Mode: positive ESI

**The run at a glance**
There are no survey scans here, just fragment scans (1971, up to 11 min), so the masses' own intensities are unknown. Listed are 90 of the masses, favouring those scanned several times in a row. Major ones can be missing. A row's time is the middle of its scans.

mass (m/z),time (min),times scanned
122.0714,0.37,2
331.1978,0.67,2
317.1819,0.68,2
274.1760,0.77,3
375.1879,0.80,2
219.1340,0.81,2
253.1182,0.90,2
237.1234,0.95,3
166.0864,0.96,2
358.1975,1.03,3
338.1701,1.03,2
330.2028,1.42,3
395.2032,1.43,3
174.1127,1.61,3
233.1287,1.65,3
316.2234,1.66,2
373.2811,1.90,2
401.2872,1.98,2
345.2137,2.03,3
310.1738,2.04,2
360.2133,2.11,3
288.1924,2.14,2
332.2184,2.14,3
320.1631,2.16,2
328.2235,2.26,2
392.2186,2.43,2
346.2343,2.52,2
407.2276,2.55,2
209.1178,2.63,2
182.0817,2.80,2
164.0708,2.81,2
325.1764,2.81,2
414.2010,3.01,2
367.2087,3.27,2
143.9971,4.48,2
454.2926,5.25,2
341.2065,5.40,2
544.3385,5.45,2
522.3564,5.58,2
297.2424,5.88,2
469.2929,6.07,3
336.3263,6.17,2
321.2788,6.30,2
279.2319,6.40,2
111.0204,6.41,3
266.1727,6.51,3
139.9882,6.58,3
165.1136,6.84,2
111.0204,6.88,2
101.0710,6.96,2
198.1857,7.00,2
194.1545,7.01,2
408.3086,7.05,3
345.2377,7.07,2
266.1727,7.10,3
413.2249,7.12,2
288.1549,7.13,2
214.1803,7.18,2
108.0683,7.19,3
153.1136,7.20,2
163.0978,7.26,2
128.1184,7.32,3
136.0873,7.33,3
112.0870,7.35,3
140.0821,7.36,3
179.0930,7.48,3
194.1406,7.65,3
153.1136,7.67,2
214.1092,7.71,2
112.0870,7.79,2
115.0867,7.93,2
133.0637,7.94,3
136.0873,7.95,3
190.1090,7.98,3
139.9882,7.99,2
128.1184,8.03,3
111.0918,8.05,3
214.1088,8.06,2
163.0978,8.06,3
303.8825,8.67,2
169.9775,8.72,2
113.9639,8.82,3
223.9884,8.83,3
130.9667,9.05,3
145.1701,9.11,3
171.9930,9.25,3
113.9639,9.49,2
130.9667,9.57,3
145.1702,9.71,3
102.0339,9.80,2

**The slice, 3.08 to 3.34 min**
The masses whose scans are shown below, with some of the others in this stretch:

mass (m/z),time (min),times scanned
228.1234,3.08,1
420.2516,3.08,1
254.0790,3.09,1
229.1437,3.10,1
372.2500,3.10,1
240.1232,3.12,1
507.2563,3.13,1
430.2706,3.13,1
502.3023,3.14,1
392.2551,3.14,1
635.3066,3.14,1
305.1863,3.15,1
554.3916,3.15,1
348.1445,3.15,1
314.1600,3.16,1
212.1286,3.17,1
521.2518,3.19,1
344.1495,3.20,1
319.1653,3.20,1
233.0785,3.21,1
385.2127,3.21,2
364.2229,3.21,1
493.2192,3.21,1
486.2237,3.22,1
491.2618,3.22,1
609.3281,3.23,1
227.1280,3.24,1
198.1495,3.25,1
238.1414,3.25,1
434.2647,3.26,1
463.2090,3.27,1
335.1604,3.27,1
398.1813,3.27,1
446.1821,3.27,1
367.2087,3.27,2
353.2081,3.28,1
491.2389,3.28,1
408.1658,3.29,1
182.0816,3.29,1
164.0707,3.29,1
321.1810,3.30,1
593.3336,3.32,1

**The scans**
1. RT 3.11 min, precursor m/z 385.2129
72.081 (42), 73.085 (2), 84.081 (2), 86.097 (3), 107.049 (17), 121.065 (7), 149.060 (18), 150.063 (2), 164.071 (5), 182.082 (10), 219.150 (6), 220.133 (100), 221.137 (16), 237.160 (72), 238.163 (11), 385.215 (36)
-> The ion is C22H29N2O4+.
Fragment ions:
  72.081: C4H10N+
  107.049: C7H7O+
  121.065: C8H9O+
  149.060: C9H9O2+
  164.071: C9H10NO2+
  182.082: C9H12NO3+
  219.150: C13H19N2O+
  220.133: C13H18NO2+
  237.160: C13H21N2O2+
  385.215: precursor

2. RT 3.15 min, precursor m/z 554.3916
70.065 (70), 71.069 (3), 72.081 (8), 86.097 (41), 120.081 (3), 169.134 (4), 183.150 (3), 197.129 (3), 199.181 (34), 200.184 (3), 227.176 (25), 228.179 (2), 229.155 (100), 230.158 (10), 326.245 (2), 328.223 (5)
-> C28H52N5O6+; most likely C28H51N5O6 as [M+H]+. No structure assigned. Class: Polypeptides.
Fragment ions:
  70.065: C4H8N+
  72.081: C4H10N+
  86.097: C5H12N+
  199.181: C11H23N2O+
  227.176: C12H23N2O2+
  229.155: C11H21N2O3+
  328.223: C16H30N3O4+

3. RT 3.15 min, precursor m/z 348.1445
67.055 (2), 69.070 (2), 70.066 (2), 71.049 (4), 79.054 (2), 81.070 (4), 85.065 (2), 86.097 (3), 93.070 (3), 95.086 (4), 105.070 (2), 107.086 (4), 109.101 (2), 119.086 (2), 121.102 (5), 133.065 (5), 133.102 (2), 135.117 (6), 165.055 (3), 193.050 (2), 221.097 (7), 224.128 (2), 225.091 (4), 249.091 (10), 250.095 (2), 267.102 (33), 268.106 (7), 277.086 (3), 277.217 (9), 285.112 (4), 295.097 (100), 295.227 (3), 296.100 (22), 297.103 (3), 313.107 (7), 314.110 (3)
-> C18H22NO6+; most likely C18H18O6 as [M+NH4]+. No structure assigned.
Fragment ions:
  81.070: C6H9+
  121.102: C9H13+
  133.065: C9H9O+
  135.117: C10H15+
  221.097: C16H13O+
  249.091: C17H13O2+
  267.102: C17H15O3+
  295.097: C18H15O4+ loss of 2 H2O + NH3
  313.107: C18H17O5+ loss of H2O + NH3
Chance of each structure for C18H18O6 [M+NH4]+:
  21% O=C(O)CCc1ccc(O)c(-c2cc(CCC(=O)O)ccc2O)c1
  5% 2,2-bis(3-hydroxyphenyl)hexanedioic acid, O=C(O)CCCC(C(=O)O)(c1cccc(O)c1)c1cccc(O)c1
  74% not listed

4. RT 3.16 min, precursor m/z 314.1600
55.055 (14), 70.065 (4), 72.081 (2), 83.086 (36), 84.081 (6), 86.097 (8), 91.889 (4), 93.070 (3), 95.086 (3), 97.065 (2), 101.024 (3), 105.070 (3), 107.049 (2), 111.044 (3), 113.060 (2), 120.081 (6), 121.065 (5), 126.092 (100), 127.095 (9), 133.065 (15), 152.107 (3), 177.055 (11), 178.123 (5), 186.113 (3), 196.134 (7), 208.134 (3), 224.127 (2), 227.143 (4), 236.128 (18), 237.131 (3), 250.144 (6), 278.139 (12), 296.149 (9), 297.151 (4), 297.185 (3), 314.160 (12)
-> The ion is C15H24NO6+. Class: Carboxylic acids and derivatives.
Fragment ions:
  55.055: C4H7+
  83.086: C6H11+
  84.081: C5H10N+
  86.097: C5H12N+
  120.081: C8H10N+
  121.065: C8H9O+
  126.092: C7H12NO+
  133.065: C9H9O+
  178.123: C11H16NO+
  196.134: C11H18NO2+
  236.128: C13H18NO3+ loss of C2H6O3
  250.144: C14H20NO3+ loss of CH2O2 + H2O
  278.139: C15H20NO4+ loss of 2 H2O
  296.149: C15H22NO5+ loss of H2O
  314.160: precursor

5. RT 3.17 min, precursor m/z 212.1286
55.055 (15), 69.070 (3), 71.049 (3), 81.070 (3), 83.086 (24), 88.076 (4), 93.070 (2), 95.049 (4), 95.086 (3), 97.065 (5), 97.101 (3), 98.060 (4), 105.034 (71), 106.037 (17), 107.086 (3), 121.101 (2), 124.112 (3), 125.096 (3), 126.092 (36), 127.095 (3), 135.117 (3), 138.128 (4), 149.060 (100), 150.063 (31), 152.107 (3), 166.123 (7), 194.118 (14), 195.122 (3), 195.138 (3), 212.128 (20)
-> The ion is C11H18NO3+.
Fragment ions:
  55.055: C4H7+
  83.086: C6H11+
  97.065: C6H9O+
  105.034: C7H5O+
  149.060: C9H9O2+
  166.123: C10H16NO+ loss of CH2O2
  194.118: C11H16NO2+ loss of H2O
  212.128: precursor

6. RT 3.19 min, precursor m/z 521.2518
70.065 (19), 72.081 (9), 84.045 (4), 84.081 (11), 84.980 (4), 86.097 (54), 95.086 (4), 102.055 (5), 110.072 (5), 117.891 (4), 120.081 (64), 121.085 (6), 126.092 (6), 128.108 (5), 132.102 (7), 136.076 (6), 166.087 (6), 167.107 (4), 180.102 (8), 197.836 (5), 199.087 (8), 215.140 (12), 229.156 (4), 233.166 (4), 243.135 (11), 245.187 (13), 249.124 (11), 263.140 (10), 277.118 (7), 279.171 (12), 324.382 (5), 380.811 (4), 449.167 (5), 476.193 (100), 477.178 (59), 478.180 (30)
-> Small ions: 166.087 C9H12NO2+, 136.076 C8H10NO+, 132.102 C6H14NO2+, 126.092 C7H12NO+, 120.081 C8H10N+, 110.072 C5H8N3+, 86.097 C5H12N+, 84.081 C5H10N+, 72.081 C4H10N+, 70.065 C4H8N+. Formula: undetermined. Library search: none.

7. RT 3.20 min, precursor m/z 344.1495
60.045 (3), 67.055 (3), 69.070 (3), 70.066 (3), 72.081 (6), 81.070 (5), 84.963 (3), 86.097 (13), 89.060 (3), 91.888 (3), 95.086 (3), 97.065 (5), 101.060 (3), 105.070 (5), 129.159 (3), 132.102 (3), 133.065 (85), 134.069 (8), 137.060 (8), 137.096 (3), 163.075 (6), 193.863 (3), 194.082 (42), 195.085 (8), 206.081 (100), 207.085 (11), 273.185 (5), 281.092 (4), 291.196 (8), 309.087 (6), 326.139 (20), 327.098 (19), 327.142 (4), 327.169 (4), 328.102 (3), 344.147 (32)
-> C19H22NO5+; most likely C19H21NO5 as [M+H]+. No structure assigned.
Fragment ions:
  72.081: C4H10N+
  81.070: C6H9+
  86.097: C5H12N+
  97.065: C6H9O+
  105.070: C8H9+
  133.065: C9H9O+
  137.060: C8H9O2+
  163.075: C10H11O2+
  194.082: C10H12NO3+
  206.081: C11H12NO3+
  326.139: C19H20NO4+ loss of H2O
  344.147: precursor

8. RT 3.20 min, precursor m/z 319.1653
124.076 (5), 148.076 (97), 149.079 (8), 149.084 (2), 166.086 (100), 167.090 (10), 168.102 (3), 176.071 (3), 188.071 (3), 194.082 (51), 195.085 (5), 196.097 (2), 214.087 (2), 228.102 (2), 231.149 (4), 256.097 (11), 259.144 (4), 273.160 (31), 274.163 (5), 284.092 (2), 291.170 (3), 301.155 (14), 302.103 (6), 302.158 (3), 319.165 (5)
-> The ion is C17H23N2O4+.
Fragment ions:
  124.076: C7H10NO+
  148.076: C9H10NO+
  166.086: C9H12NO2+
  194.082: C10H12NO3+
  231.149: C14H19N2O+ loss of C3H4O3
  256.097: C15H14NO3+
  273.160: C16H21N2O2+ loss of CH2O2
  301.155: C17H21N2O3+ loss of H2O
  319.165: precursor

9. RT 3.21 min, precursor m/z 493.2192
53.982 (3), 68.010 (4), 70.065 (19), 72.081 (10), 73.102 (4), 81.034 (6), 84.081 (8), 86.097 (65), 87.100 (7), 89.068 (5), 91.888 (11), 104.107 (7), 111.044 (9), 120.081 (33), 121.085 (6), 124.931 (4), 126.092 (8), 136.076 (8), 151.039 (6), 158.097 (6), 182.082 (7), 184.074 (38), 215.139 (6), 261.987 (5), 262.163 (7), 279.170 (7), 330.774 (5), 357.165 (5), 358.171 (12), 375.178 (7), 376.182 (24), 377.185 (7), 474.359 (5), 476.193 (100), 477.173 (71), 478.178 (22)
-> Neutral losses: NH3 to 476.193. Small ions: 158.097 C11H12N+, 136.076 C8H10NO+, 126.092 C7H12NO+, 120.081 C8H10N+, 111.044 C6H7O2+, 104.107 C5H14NO+, 86.097 C5H12N+, 84.081 C5H10N+, 81.034 C5H5O+, 72.081 C4H10N+, 70.065 C4H8N+. Formula: undetermined. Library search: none.

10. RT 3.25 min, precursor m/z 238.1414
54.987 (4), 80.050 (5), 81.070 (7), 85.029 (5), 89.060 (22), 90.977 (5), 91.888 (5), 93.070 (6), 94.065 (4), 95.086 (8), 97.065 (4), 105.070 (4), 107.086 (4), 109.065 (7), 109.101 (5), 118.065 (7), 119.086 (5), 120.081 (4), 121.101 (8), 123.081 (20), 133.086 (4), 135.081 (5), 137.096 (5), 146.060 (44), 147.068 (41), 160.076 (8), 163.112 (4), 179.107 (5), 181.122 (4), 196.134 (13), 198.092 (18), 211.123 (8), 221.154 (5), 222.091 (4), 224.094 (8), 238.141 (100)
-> The ion is C11H21NNaO3+. Another ion of the same compound would help confirm this.

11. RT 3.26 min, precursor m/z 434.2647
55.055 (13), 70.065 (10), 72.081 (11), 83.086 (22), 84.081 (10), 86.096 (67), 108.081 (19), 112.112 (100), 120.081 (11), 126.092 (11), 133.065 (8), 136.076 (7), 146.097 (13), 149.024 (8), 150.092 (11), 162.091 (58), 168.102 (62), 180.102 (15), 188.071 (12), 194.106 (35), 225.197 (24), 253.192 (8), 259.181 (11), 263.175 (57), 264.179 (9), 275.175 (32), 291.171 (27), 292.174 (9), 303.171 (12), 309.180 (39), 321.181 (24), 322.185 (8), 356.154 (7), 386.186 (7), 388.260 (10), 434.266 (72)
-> C23H36N3O5+; most likely C23H35N3O5 as [M+H]+. No structure assigned.
Fragment ions:
  55.055: C4H7+
  70.065: C4H8N+
  72.081: C4H10N+
  83.086: C6H11+
  84.081: C5H10N+
  86.096: C5H12N+
  108.081: C7H10N+
  112.112: C7H14N+
  120.081: C8H10N+
  126.092: C7H12NO+
  133.065: C9H9O+
  136.076: C8H10NO+
  146.097: C10H12N+
  149.024: C8H5O3+
  150.092: C9H12NO+
  162.091: C10H12NO+
  168.102: C9H14NO2+
  180.102: C10H14NO2+
  188.071: C11H10NO2+
  194.106: C10H14N2O2+•
  225.197: C13H25N2O+
  253.192: C14H25N2O2+
  259.181: C16H23N2O+
  263.175: C15H23N2O2+
  275.175: C16H23N2O2+
  291.171: C16H23N2O3+
  303.171: C17H23N2O3+
  309.180: C16H25N2O4+
  321.181: C17H25N2O4+
  388.260: C22H34N3O3+ loss of CH2O2
  434.266: precursor

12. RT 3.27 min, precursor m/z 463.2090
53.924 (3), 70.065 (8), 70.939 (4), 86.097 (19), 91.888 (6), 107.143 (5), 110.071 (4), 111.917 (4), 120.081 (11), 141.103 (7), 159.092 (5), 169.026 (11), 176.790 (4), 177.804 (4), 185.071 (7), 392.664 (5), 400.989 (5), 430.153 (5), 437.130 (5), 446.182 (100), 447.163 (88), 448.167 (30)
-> C24H27N6O4+; most likely C24H23N5O4 as [M+NH4]+. No structure assigned.
Fragment ions:
  70.065: C4H8N+
  86.097: C5H12N+
  110.071: C5H8N3+
  120.081: C8H10N+
  141.103: C7H13N2O+
  159.092: C10H11N2+
  185.071: C11H9N2O+
  446.182: C24H24N5O4+ loss of NH3
Chance of each structure for C24H23N5O4 [M+NH4]+:
  43% O-Demethyl apixaban, NC(=O)c1nn(-c2ccc(O)cc2)c2c1CCN(c1ccc(N3CCCCC3=O)cc1)C2=O
  3% COc1ccc(-n2nc(C(N)=O)c3c2C(=O)N(c2ccc(N4CCCC4=O)cc2)CC3)cc1
  54% not listed

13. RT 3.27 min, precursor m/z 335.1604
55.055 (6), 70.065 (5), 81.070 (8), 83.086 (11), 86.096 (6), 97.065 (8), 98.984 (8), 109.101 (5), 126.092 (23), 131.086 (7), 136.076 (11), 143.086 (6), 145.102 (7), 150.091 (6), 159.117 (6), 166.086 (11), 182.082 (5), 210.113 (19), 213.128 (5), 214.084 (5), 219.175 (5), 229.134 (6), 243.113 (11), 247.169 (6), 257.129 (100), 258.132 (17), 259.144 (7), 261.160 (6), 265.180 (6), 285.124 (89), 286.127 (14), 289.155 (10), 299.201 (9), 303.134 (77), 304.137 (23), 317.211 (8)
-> C17H23N2O5+; most likely C17H22N2O5 as [M+H]+. No structure assigned.
Fragment ions:
  55.055: C4H7+
  70.065: C4H8N+
  81.070: C6H9+
  83.086: C6H11+
  86.096: C5H12N+
  97.065: C6H9O+
  109.101: C8H13+
  126.092: C7H12NO+
  131.086: C10H11+
  136.076: C8H10NO+
  143.086: C11H11+
  145.102: C11H13+
  150.091: C9H12NO+
  159.117: C12H15+
  166.086: C9H12NO2+
  182.082: C9H12NO3+
  210.113: C11H16NO3+
  213.128: C15H17O+
  219.175: C15H23O+
  229.134: C14H17N2O+
  243.113: C14H15N2O2+ loss of C3H8O3
  247.169: C16H23O2+ loss of CN2O3
  257.129: C15H17N2O2+ loss of C2H6O3
  259.144: C15H19N2O2+ loss of C2H4O3
  261.160: C15H21N2O2+ loss of C2H2O3
  285.124: C16H17N2O3+
  289.155: C16H21N2O3+ loss of CH2O2
  303.134: C16H19N2O4+ loss of CH4O

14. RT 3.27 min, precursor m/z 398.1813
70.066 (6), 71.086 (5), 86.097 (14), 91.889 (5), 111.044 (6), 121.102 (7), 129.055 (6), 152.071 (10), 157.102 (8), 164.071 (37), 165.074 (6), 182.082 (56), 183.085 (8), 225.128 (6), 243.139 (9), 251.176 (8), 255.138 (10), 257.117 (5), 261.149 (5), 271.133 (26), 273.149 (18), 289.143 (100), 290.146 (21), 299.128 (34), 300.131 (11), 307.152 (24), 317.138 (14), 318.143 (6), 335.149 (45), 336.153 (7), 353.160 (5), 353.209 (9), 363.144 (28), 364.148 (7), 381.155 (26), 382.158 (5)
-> The ion is C19H28NO8+.
Fragment ions:
  71.086: C5H11+
  111.044: C6H7O2+
  121.102: C9H13+
  129.055: C6H9O3+
  152.071: C8H10NO2+
  157.102: C12H13+
  164.071: C9H10NO2+
  182.082: C9H12NO3+
  225.128: C16H17O+
  243.139: C16H19O2+
  255.138: C17H19O2+
  257.117: C16H17O3+
  261.149: C16H21O3+
  271.133: C17H19O3+
  273.149: C17H21O3+
  299.128: C18H19O4+
  317.138: C18H21O5+
  335.149: C18H23O6+ loss of CH5NO2
  353.160: C18H25O7+ loss of CH3NO
  363.144: C19H23O7+ loss of H2O + NH3
  381.155: C19H25O8+ loss of NH3

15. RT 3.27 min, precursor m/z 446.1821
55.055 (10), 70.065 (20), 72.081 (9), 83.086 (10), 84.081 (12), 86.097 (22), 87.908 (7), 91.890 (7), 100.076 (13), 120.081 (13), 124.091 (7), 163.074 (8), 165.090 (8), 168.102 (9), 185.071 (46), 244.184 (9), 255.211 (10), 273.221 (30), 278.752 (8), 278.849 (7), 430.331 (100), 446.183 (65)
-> Appears at about the same time as scan 12, and the two masses fit one molecule, C24H23N5O4, as [M+NH4]+ there and [M+H]+ here. The ion is then C24H24N5O4+.

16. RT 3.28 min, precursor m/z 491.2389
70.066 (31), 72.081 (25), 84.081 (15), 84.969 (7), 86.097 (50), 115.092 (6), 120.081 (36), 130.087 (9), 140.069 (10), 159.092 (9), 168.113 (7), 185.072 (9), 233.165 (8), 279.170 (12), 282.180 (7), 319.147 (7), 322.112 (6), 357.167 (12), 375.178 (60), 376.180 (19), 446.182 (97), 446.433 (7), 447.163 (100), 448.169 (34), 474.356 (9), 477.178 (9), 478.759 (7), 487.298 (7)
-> Neutral losses: C2H7N to 446.182. Small ions: 159.092 C10H11N2+, 130.087 C6H12NO2+, 120.081 C8H10N+, 86.097 C5H12N+, 84.081 C5H10N+, 72.081 C4H10N+, 70.066 C4H8N+. Formula: undetermined. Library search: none.

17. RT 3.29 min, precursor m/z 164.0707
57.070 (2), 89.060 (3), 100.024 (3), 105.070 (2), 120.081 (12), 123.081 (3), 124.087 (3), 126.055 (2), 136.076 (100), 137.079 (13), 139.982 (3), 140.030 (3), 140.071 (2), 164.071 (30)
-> The ion is C9H10NO2+.
Fragment ions:
  120.081: C8H10N+ loss of CO2
  136.076: C8H10NO+ loss of CO
  164.071: precursor

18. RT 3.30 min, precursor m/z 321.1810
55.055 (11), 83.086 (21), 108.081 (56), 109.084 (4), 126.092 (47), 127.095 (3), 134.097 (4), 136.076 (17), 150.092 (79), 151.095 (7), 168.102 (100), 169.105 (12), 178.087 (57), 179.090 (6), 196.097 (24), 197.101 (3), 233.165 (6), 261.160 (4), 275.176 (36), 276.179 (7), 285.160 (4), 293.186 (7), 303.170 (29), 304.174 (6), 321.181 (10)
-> The ion is C17H25N2O4+.
Fragment ions:
  55.055: C4H7+
  83.086: C6H11+
  108.081: C7H10N+
  126.092: C7H12NO+
  134.097: C9H12N+
  136.076: C8H10NO+
  150.092: C9H12NO+
  168.102: C9H14NO2+
  178.087: C10H12NO2+
  196.097: C10H14NO3+
  233.165: C14H21N2O+ loss of C3H4O3
  275.176: C16H23N2O2+ loss of CH2O2
  293.186: C16H25N2O3+ loss of CO
  303.170: C17H23N2O3+ loss of H2O
  321.181: precursor

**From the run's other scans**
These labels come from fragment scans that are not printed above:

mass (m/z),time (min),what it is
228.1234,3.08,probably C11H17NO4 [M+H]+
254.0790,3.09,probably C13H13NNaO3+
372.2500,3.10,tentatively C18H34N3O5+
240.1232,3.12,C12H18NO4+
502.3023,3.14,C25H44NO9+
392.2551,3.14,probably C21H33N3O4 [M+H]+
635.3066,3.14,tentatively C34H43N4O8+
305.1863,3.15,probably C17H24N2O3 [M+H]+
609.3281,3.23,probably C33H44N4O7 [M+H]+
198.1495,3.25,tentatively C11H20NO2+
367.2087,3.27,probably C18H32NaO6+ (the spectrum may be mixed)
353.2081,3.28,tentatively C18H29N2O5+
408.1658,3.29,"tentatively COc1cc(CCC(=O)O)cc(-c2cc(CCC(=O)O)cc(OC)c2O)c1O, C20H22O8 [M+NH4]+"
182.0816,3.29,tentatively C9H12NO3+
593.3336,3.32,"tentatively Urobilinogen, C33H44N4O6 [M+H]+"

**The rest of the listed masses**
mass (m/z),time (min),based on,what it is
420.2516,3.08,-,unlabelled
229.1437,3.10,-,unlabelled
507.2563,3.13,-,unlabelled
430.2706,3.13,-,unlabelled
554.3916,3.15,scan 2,probably C28H51N5O6 [M+H]+
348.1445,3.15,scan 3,probably C18H18O6 [M+NH4]+
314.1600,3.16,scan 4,C15H24NO6+
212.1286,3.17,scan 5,C11H18NO3+
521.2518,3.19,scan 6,unlabelled
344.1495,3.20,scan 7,probably C19H21NO5 [M+H]+
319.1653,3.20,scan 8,C17H23N2O4+
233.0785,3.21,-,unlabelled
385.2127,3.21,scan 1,C22H29N2O4+
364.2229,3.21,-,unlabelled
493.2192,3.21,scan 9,unlabelled
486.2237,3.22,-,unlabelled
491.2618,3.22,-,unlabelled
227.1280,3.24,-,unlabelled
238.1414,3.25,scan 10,probably C11H21NNaO3+
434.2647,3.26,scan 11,probably C23H35N3O5 [M+H]+
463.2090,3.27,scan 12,probably C24H23N5O4 [M+NH4]+
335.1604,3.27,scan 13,probably C17H22N2O5 [M+H]+
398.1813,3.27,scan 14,C19H28NO8+
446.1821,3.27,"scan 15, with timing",probably [M+H]+ of the molecule that gives 463.2090 (C24H23N5O4)
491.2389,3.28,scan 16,unlabelled
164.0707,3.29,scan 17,C9H10NO2+
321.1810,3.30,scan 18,C17H25N2O4+

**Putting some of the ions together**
- At 3.27 min, 2 masses probably come from one molecule, C24H23N5O4: 463.2090 [M+NH4]+ and 446.1821 [M+H]+.